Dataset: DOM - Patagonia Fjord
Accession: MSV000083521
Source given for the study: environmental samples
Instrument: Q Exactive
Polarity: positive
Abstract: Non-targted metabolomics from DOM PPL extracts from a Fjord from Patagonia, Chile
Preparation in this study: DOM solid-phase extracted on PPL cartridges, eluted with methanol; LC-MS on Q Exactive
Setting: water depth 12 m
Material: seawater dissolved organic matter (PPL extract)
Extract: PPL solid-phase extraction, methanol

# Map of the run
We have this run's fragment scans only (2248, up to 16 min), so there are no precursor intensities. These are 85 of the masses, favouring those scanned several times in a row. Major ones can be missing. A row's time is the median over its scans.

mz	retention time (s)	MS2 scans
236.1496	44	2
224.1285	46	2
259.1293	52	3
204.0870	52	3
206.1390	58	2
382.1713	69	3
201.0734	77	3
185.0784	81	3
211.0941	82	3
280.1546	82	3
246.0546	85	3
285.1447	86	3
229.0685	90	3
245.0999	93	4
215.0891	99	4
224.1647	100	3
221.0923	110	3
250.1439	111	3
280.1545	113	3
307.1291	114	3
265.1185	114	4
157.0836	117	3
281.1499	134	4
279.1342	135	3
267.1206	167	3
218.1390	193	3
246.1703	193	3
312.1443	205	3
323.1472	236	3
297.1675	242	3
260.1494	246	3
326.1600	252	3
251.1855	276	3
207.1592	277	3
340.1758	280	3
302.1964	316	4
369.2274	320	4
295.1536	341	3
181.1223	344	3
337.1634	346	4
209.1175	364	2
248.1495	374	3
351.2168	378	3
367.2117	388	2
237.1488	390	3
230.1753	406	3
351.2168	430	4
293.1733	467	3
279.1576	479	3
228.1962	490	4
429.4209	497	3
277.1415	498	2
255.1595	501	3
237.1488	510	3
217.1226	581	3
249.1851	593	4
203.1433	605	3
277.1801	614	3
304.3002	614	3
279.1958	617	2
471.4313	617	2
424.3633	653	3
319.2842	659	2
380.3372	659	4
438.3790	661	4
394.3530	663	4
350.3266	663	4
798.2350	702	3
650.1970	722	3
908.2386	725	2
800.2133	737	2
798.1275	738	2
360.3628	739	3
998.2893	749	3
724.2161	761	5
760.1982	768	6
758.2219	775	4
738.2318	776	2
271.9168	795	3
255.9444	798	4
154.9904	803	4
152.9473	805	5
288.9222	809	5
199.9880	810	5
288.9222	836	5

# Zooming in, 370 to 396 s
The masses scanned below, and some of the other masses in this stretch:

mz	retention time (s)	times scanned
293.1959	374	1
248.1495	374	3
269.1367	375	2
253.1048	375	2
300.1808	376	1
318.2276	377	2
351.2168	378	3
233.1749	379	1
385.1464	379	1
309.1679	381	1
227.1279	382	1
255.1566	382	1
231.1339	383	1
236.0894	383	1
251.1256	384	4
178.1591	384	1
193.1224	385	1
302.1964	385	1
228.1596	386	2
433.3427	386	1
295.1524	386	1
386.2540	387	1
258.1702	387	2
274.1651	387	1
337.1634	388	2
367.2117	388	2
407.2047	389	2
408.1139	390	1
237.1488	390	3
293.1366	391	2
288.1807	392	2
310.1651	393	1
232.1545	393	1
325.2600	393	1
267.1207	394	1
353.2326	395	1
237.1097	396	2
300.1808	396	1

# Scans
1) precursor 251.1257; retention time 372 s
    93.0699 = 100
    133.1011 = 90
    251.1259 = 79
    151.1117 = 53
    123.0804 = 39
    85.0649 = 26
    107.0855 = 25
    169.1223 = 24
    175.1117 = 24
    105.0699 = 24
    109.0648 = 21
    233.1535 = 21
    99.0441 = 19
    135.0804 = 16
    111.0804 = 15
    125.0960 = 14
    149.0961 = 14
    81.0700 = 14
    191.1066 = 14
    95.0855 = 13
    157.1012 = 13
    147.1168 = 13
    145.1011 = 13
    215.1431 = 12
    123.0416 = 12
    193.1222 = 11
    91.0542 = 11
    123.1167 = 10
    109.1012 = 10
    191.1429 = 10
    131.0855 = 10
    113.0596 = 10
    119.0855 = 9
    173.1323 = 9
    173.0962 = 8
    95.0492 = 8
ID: Ion C12H20NaO4+, likely [M+Na]+ of C12H20O4; structure open. A better scan would help confirm this. Confidence 0.74.
Annotated peaks: 251.1259 C12H20NaO4+ (precursor); 193.1222 C12H17O2+; 191.1066 C12H15O2+; 175.1117 C12H15O+; 173.0962 C12H13O+; 169.1223 C10H17O2+ (loss of C2H3NaO2); 157.1012 C12H13+; 151.1117 C10H15O+; 149.0961 C10H13O+; 147.1168 C11H15+; 145.1011 C11H13+; 135.0804 C9H11O+; 133.1011 C10H13+; 131.0855 C10H11+; 125.0960 C8H13O+; 123.1167 C9H15+; 123.0416 C5H8NaO2+; 119.0855 C9H11+; 113.0596 C6H9O2+; 111.0804 C7H11O+; 109.1012 C8H13+; 109.0648 C7H9O+; 107.0855 C8H11+; 105.0699 C8H9+; 99.0441 C5H7O2+; 95.0855 C7H11+; 95.0492 C6H7O+; 93.0699 C7H9+; 91.0542 C7H7+; 85.0649 C5H9O+; 81.0700 C6H9+

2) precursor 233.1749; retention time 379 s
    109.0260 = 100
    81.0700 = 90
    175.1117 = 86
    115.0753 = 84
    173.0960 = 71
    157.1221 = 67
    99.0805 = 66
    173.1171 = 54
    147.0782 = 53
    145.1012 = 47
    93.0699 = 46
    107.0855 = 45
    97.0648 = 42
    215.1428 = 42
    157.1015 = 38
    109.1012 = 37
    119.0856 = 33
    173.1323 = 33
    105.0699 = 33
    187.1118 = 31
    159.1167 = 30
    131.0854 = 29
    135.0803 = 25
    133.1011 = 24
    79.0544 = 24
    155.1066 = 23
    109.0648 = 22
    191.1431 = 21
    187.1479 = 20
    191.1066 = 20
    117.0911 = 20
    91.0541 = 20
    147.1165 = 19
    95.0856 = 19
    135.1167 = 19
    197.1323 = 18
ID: The ion is C12H25O4+. Confidence 0.97.
Annotated peaks: 173.1171 C9H17O3+ (loss of C3H8O); 157.1221 C9H17O2+ (loss of C3H8O2); 155.1066 C9H15O2+; 147.1165 C11H15+; 145.1012 C11H13+; 135.1167 C10H15+; 135.0803 C9H11O+; 133.1011 C10H13+; 131.0854 C10H11+; 119.0856 C9H11+; 117.0911 C6H13O2+; 115.0753 C6H11O2+; 109.1012 C8H13+; 109.0648 C7H9O+; 107.0855 C8H11+; 105.0699 C8H9+; 99.0805 C6H11O+; 97.0648 C6H9O+; 95.0856 C7H11+; 93.0699 C7H9+; 91.0541 C7H7+; 81.0700 C6H9+; 79.0544 C6H7+

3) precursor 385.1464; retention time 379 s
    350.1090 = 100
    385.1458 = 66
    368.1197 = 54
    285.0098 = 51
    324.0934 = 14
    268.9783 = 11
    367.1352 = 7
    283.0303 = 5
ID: Losses from the precursor: NH3 to 368.1197, H2O + NH3 to 350.1090. No confident formula. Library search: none.

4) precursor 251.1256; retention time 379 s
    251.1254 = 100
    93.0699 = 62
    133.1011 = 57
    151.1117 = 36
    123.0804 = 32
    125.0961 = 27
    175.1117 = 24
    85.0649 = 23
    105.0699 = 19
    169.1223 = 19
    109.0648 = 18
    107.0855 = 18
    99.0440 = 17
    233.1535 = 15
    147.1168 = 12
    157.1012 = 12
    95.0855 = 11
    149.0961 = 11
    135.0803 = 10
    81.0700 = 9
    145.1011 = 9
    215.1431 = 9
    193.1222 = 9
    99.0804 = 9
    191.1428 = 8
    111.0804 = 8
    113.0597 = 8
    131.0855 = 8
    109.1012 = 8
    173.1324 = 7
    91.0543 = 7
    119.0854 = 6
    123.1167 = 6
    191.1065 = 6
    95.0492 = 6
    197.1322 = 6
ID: Ion formula probably C12H20NaO4+. Confidence 0.69.
Annotated peaks: 251.1254 C12H20NaO4+ (precursor); 193.1222 C12H17O2+; 191.1065 C12H15O2+; 175.1117 C12H15O+; 169.1223 C10H17O2+ (loss of C2H3NaO2); 157.1012 C12H13+; 151.1117 C10H15O+; 149.0961 C10H13O+; 147.1168 C11H15+; 145.1011 C11H13+; 135.0803 C9H11O+; 133.1011 C10H13+; 131.0855 C10H11+; 125.0961 C8H13O+; 123.1167 C9H15+; 119.0854 C9H11+; 113.0597 C6H9O2+; 111.0804 C7H11O+; 109.1012 C8H13+; 109.0648 C7H9O+; 107.0855 C8H11+; 105.0699 C8H9+; 99.0804 C6H11O+; 99.0440 C5H7O2+; 95.0855 C7H11+; 95.0492 C6H7O+; 93.0699 C7H9+; 91.0543 C7H7+; 85.0649 C5H9O+; 81.0700 C6H9+

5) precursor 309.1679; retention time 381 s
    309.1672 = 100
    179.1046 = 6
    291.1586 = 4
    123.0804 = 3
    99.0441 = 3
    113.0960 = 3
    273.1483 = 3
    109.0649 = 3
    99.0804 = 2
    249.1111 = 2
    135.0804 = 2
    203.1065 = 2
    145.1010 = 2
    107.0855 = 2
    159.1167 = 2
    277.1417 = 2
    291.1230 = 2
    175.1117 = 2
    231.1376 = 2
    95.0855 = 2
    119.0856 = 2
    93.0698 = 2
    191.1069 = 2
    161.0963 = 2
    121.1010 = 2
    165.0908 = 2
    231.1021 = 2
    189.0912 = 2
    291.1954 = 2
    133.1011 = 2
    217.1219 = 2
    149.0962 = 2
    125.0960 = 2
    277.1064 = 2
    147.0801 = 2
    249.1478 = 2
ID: Losses from the precursor: CH4O to 277.1417. Fragments with one fitting formula: 159.1167 C12H15+, 149.0962 C10H13O+, 147.0801 C10H11O+, 145.1010 C11H13+, 135.0804 C9H11O+, 133.1011 C10H13+, 125.0960 C8H13O+, 119.0856 C9H11+, 113.0960 C7H13O+, 109.0649 C7H9O+, 107.0855 C8H11+, 99.0804 C6H11O+, 99.0441 C5H7O2+, 95.0855 C7H11+, 93.0698 C7H9+. No confident formula. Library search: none.

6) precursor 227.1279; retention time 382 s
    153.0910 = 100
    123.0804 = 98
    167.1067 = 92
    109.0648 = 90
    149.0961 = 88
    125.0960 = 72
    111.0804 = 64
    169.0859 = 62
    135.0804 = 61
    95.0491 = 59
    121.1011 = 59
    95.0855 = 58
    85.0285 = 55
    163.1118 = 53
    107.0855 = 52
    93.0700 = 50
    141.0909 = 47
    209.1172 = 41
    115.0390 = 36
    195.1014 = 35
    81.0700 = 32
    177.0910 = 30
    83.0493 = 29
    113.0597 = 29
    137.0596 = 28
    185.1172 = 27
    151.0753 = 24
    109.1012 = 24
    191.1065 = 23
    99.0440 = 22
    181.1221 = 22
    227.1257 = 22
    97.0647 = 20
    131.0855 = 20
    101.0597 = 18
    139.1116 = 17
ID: Ion C12H19O4+, likely [M+H]+ of C12H18O4; structure open. Confidence 0.85.
Annotated peaks: 227.1257 C12H19O4+ (precursor); 209.1172 C12H17O3+ (loss of H2O); 195.1014 C11H15O3+ (loss of CH4O); 191.1065 C12H15O2+ (loss of 2 H2O); 185.1172 C10H17O3+ (loss of C2H2O); 181.1221 C11H17O2+ (loss of CH2O2); 177.0910 C11H13O2+; 169.0859 C9H13O3+ (loss of C3H6O); 167.1067 C10H15O2+ (loss of C2H4O2); 163.1118 C11H15O+ (loss of CH2O2 + H2O); 153.0910 C9H13O2+ (loss of C3H6O2); 151.0753 C9H11O2+ (loss of C3H8O2); 149.0961 C10H13O+ (loss of C2H6O3); 141.0909 C8H13O2+ (loss of C4H6O2); 139.1116 C9H15O+ (loss of C3H4O3); 137.0596 C8H9O2+ (loss of C4H10O2); 135.0804 C9H11O+ (loss of C3H8O3); 131.0855 C10H11+; 125.0960 C8H13O+; 115.0390 C5H7O3+; 113.0597 C6H9O2+; 111.0804 C7H11O+; 109.1012 C8H13+; 109.0648 C7H9O+; 107.0855 C8H11+; 101.0597 C5H9O2+; 99.0440 C5H7O2+; 97.0647 C6H9O+; 95.0855 C7H11+; 95.0491 C6H7O+; 93.0700 C7H9+; 85.0285 C4H5O2+; 83.0493 C5H7O+; 81.0700 C6H9+

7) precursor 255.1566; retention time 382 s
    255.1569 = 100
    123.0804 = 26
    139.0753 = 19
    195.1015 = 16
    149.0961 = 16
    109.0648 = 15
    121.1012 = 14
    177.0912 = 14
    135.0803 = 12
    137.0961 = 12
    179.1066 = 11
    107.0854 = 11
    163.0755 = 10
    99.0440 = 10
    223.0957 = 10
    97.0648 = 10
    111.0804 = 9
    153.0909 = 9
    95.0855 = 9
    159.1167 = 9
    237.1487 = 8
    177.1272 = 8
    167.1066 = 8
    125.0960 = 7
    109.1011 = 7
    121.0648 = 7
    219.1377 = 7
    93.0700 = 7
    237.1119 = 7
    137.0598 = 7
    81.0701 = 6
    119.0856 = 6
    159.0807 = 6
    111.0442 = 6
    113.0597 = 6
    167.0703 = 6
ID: The ion is C12H24NaO4+. This ion alone may not settle the call. Confidence 0.93.
Annotated peaks: 255.1569 C12H24NaO4+ (precursor); 177.1272 C12H17O+; 167.1066 C10H15O2+; 159.1167 C12H15+; 153.0909 C9H13O2+; 149.0961 C10H13O+; 139.0753 C8H11O2+; 137.0961 C9H13O+; 135.0803 C9H11O+; 125.0960 C8H13O+; 121.0648 C8H9O+; 119.0856 C9H11+; 113.0597 C6H9O2+; 111.0804 C7H11O+; 111.0442 C6H7O2+; 109.1011 C8H13+; 109.0648 C7H9O+; 107.0854 C8H11+; 99.0440 C5H7O2+; 97.0648 C6H9O+; 95.0855 C7H11+; 93.0700 C7H9+; 81.0701 C6H9+

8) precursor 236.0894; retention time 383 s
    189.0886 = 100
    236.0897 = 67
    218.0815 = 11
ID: Ion C10H15NNaO4+, likely [M+Na]+ of C10H15NO4; structure open.

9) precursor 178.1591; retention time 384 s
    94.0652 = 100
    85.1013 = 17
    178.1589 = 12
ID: Ion C12H20N+, likely [M+H]+ of C12H19N; structure open. Confidence 0.98.
Annotated peaks: 178.1589 C12H20N+ (precursor); 94.0652 C6H8N+ (loss of C6H12); 85.1013 C6H13+ (loss of C6H7N)

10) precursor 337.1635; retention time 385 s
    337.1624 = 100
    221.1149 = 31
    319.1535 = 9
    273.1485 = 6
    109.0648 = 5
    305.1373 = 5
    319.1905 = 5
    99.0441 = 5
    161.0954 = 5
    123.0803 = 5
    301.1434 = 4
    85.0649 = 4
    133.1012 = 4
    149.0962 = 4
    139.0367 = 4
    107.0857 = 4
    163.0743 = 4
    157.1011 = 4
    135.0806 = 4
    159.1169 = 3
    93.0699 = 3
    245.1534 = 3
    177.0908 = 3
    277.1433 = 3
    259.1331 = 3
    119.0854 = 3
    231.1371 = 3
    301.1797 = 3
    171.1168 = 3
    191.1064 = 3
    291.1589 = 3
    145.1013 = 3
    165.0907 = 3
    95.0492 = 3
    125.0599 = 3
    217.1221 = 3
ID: Losses from the precursor: H2O to 319.1535, CH4O to 305.1373. Fragments with one fitting formula: 171.1168 C13H15+, 159.1169 C12H15+, 157.1011 C12H13+, 149.0962 C10H13O+, 145.1013 C11H13+, 135.0806 C9H11O+, 133.1012 C10H13+, 125.0599 C7H9O2+, 119.0854 C9H11+, 109.0648 C7H9O+, 107.0857 C8H11+, 99.0441 C5H7O2+, 95.0492 C6H7O+, 93.0699 C7H9+, 85.0649 C5H9O+. No confident formula. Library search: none.

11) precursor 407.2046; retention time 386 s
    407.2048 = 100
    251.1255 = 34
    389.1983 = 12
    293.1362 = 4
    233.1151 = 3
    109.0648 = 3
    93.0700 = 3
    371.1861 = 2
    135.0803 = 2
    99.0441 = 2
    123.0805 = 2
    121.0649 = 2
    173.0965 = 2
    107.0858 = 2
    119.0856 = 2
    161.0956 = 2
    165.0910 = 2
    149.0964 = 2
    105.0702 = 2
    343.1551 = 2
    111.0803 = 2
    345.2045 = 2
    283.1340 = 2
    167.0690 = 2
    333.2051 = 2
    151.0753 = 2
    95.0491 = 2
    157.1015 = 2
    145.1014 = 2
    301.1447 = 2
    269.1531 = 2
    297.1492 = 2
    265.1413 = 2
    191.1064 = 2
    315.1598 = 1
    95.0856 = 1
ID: Ion C20H32NaO7+, likely [M+Na]+ of C20H32O7; structure open. A better scan would help confirm this. Confidence 0.85.
Annotated peaks: 407.2048 C20H32NaO7+ (precursor); 345.2045 C19H30NaO4+ (loss of CH2O3); 333.2051 C20H29O4+; 315.1598 C19H23O4+; 297.1492 C19H21O3+; 293.1362 C14H22NaO5+; 269.1531 C18H21O2+; 265.1413 C13H22NaO4+; 251.1255 C12H20NaO4+; 233.1151 C12H18NaO3+; 191.1064 C12H15O2+; 173.0965 C12H13O+; 165.0910 C10H13O2+; 161.0956 C11H13O+; 157.1015 C12H13+; 151.0753 C9H11O2+; 149.0964 C10H13O+; 145.1014 C11H13+; 135.0803 C9H11O+; 121.0649 C8H9O+; 119.0856 C9H11+; 111.0803 C7H11O+; 109.0648 C7H9O+; 107.0858 C8H11+; 105.0702 C8H9+; 99.0441 C5H7O2+; 95.0856 C7H11+; 95.0491 C6H7O+; 93.0700 C7H9+

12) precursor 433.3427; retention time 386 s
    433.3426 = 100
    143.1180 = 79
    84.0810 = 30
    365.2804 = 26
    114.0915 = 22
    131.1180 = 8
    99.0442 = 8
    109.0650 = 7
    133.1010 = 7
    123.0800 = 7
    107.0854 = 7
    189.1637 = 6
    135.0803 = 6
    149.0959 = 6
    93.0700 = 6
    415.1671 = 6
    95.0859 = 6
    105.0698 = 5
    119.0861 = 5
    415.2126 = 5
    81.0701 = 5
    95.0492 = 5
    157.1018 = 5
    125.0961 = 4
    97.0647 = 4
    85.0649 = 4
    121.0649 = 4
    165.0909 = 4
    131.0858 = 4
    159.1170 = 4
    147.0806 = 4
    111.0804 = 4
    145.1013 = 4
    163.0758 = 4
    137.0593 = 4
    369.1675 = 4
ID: Ion formula probably C26H45N2O3+. Confidence 0.64.
Annotated peaks: 433.3426 C26H45N2O3+ (precursor); 365.2804 C21H37N2O3+ (loss of C5H8); 189.1637 C14H21+; 165.0909 C10H13O2+; 163.0758 C10H11O2+; 159.1170 C12H15+; 157.1018 C12H13+; 149.0959 C10H13O+; 147.0806 C10H11O+; 145.1013 C11H13+; 143.1180 C7H15N2O+; 137.0593 C8H9O2+; 135.0803 C9H11O+; 133.1010 C10H13+; 131.1180 C6H15N2O+; 131.0858 C10H11+; 125.0961 C8H13O+; 121.0649 C8H9O+; 119.0861 C9H11+; 114.0915 C6H12NO+; 111.0804 C7H11O+; 109.0650 C7H9O+; 107.0854 C8H11+; 105.0698 C8H9+; 99.0442 C5H7O2+; 97.0647 C6H9O+; 95.0859 C7H11+; 95.0492 C6H7O+; 93.0700 C7H9+; 85.0649 C5H9O+; 84.0810 C5H10N+; 81.0701 C6H9+

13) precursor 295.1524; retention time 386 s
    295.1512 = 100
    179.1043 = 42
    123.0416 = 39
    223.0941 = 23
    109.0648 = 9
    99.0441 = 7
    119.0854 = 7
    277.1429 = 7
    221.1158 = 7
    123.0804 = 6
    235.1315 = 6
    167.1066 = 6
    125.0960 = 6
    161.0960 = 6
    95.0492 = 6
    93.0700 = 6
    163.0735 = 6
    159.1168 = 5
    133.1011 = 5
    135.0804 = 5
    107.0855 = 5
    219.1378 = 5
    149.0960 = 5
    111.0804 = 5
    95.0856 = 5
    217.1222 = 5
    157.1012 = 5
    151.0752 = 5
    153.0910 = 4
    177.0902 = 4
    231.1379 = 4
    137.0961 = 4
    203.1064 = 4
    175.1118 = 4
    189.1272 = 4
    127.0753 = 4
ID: Ion formula probably C12H19N6O3+. This spectrum alone may not be enough to confirm it. Confidence 0.56.
Possible structures for C12H18N6O3 [M+H]+ (probability): Puromycin aminonucleoside, CN(C)c1ncnc2c1ncn2C1OC(CO)C(N)C1O 44%; CN(C)c1ncnc2c1ncn2C1OC(CO)C(O)C1N 3%; none of these 53%
Annotated peaks: 295.1512 C12H19N6O3+ (precursor); 223.0941 C8H11N6O2+ (loss of C4H8O); 221.1158 C11H15N3O2+•; 179.1043 C7H11N6+; 163.0735 C6H7N6+; 127.0753 C7H11O2+; 125.0960 C8H13O+; 111.0804 C7H11O+; 109.0648 C7H9O+; 107.0855 C8H11+; 99.0441 C5H7O2+; 95.0856 C7H11+; 95.0492 C6H7O+; 93.0700 C7H9+

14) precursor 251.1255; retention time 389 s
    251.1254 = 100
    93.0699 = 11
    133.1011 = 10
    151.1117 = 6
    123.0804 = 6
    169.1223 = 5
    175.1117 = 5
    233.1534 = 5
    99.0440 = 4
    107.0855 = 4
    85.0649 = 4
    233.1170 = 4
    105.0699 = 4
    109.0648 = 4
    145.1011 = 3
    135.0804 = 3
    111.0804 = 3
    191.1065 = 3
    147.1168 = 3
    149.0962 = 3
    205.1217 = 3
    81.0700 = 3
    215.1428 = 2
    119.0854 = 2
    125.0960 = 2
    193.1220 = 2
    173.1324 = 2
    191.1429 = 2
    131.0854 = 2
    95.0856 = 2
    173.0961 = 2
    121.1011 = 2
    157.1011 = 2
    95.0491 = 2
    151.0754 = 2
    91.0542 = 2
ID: Ion formula probably C12H20NaO4+. Confidence 0.69.
Annotated peaks: 251.1254 C12H20NaO4+ (precursor); 193.1220 C12H17O2+; 191.1065 C12H15O2+; 175.1117 C12H15O+; 173.0961 C12H13O+; 169.1223 C10H17O2+ (loss of C2H3NaO2); 157.1011 C12H13+; 151.1117 C10H15O+; 151.0754 C9H11O2+; 149.0962 C10H13O+; 147.1168 C11H15+; 145.1011 C11H13+; 135.0804 C9H11O+; 133.1011 C10H13+; 131.0854 C10H11+; 125.0960 C8H13O+; 119.0854 C9H11+; 111.0804 C7H11O+; 109.0648 C7H9O+; 107.0855 C8H11+; 105.0699 C8H9+; 99.0440 C5H7O2+; 95.0856 C7H11+; 95.0491 C6H7O+; 93.0699 C7H9+; 91.0542 C7H7+; 85.0649 C5H9O+; 81.0700 C6H9+

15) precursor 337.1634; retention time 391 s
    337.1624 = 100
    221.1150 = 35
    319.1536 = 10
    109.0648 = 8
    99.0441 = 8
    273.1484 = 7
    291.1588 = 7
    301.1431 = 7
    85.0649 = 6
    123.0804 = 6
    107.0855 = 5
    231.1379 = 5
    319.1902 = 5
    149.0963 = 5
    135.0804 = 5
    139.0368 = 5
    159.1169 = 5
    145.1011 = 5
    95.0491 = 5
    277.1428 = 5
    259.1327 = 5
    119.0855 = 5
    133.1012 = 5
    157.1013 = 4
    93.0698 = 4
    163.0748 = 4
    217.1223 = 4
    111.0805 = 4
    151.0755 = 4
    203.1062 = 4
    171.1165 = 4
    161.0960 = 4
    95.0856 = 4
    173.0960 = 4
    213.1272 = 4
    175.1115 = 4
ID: Losses from the precursor: H2O to 319.1536, 2 H2O to 301.1431, C2H4O2 to 277.1428. Fragments with one fitting formula: 171.1165 C13H15+, 159.1169 C12H15+, 157.1013 C12H13+, 151.0755 C9H11O2+, 149.0963 C10H13O+, 145.1011 C11H13+, 135.0804 C9H11O+, 133.1012 C10H13+, 119.0855 C9H11+, 111.0805 C7H11O+, 109.0648 C7H9O+, 107.0855 C8H11+, 99.0441 C5H7O2+, 95.0856 C7H11+, 95.0491 C6H7O+, 93.0698 C7H9+, 85.0649 C5H9O+. No confident formula. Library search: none.

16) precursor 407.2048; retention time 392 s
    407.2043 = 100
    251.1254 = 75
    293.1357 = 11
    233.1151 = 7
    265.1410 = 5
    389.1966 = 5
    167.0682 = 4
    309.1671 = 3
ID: Ion C20H32NaO7+, likely [M+Na]+ of C20H32O7; structure open. A better scan would help confirm this. Confidence 0.85.
Annotated peaks: 407.2043 C20H32NaO7+ (precursor); 309.1671 C15H26NaO5+ (loss of C5H6O2); 293.1357 C14H22NaO5+; 265.1410 C13H22NaO4+; 251.1254 C12H20NaO4+; 233.1151 C12H18NaO3+; 167.0682 C7H12NaO3+

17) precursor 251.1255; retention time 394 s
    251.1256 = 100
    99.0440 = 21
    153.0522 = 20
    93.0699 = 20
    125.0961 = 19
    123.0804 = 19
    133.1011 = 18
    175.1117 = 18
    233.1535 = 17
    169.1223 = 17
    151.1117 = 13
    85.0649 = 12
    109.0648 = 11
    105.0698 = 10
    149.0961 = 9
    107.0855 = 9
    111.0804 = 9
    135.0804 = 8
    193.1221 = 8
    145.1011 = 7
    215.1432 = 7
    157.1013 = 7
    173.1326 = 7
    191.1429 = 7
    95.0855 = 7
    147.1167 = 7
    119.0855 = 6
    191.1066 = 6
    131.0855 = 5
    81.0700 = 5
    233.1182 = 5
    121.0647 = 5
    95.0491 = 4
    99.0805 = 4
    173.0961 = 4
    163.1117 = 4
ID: Ion C12H20NaO4+, likely [M+Na]+ of C12H20O4; structure open. Confidence 0.77.
Annotated peaks: 251.1256 C12H20NaO4+ (precursor); 193.1221 C12H17O2+; 191.1066 C12H15O2+; 175.1117 C12H15O+; 173.0961 C12H13O+; 169.1223 C10H17O2+ (loss of C2H3NaO2); 163.1117 C11H15O+; 157.1013 C12H13+; 153.0522 C6H10NaO3+ (loss of C6H10O); 151.1117 C10H15O+; 149.0961 C10H13O+; 147.1167 C11H15+; 145.1011 C11H13+; 135.0804 C9H11O+; 133.1011 C10H13+; 131.0855 C10H11+; 125.0961 C8H13O+; 121.0647 C8H9O+; 119.0855 C9H11+; 111.0804 C7H11O+; 109.0648 C7H9O+; 107.0855 C8H11+; 105.0698 C8H9+; 99.0805 C6H11O+; 99.0440 C5H7O2+; 95.0855 C7H11+; 95.0491 C6H7O+; 93.0699 C7H9+; 85.0649 C5H9O+; 81.0700 C6H9+

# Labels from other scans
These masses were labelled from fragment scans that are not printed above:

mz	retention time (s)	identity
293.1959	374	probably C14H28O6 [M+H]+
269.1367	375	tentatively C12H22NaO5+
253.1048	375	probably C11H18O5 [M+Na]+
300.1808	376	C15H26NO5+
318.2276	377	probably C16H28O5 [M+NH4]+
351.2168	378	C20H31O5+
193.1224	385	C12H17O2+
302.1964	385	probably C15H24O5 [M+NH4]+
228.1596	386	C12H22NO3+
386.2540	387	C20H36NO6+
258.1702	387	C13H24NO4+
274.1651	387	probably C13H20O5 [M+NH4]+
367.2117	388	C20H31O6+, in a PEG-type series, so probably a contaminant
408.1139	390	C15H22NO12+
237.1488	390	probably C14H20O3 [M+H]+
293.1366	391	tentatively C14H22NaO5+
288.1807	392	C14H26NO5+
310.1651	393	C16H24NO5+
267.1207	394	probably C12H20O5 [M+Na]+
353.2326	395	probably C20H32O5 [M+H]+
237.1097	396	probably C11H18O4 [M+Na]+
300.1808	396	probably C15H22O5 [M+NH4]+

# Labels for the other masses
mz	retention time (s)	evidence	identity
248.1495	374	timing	probably [M+NH4]+ of the molecule that gives 253.1048 (C11H18O5)
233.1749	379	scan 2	C12H25O4+
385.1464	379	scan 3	unknown
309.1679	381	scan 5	unknown
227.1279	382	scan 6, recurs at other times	probably C12H18O4 [M+H]+ (perhaps background, or a peak's tail)
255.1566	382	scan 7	probably C12H24NaO4+
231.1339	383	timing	probably [M+NH4]+ of the molecule that gives 236.0894 (C10H15NO4)
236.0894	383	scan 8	probably C10H15NO4 [M+Na]+
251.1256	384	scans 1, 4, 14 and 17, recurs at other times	probably C12H20O4 [M+Na]+ (perhaps background, or a peak's tail)
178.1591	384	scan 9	probably C12H19N [M+H]+
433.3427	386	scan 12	tentatively C26H45N2O3+
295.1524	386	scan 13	tentatively C12H19N6O3+
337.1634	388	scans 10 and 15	unknown
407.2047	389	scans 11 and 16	probably C20H32O7 [M+Na]+
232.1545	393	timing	probably [M+NH4]+ of the molecule that gives 237.1097 (C11H18O4)
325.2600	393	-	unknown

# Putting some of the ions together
- At 375 s, 2 masses probably come from one molecule, C11H18O5: 253.1048 [M+Na]+ and 248.1495 [M+NH4]+.
- At 383 s, 2 masses probably come from one molecule, C10H15NO4: 236.0894 [M+Na]+ and 231.1339 [M+NH4]+.
- At 396 s, 2 masses probably come from one molecule, C11H18O4: 237.1097 [M+Na]+ and 232.1545 [M+NH4]+.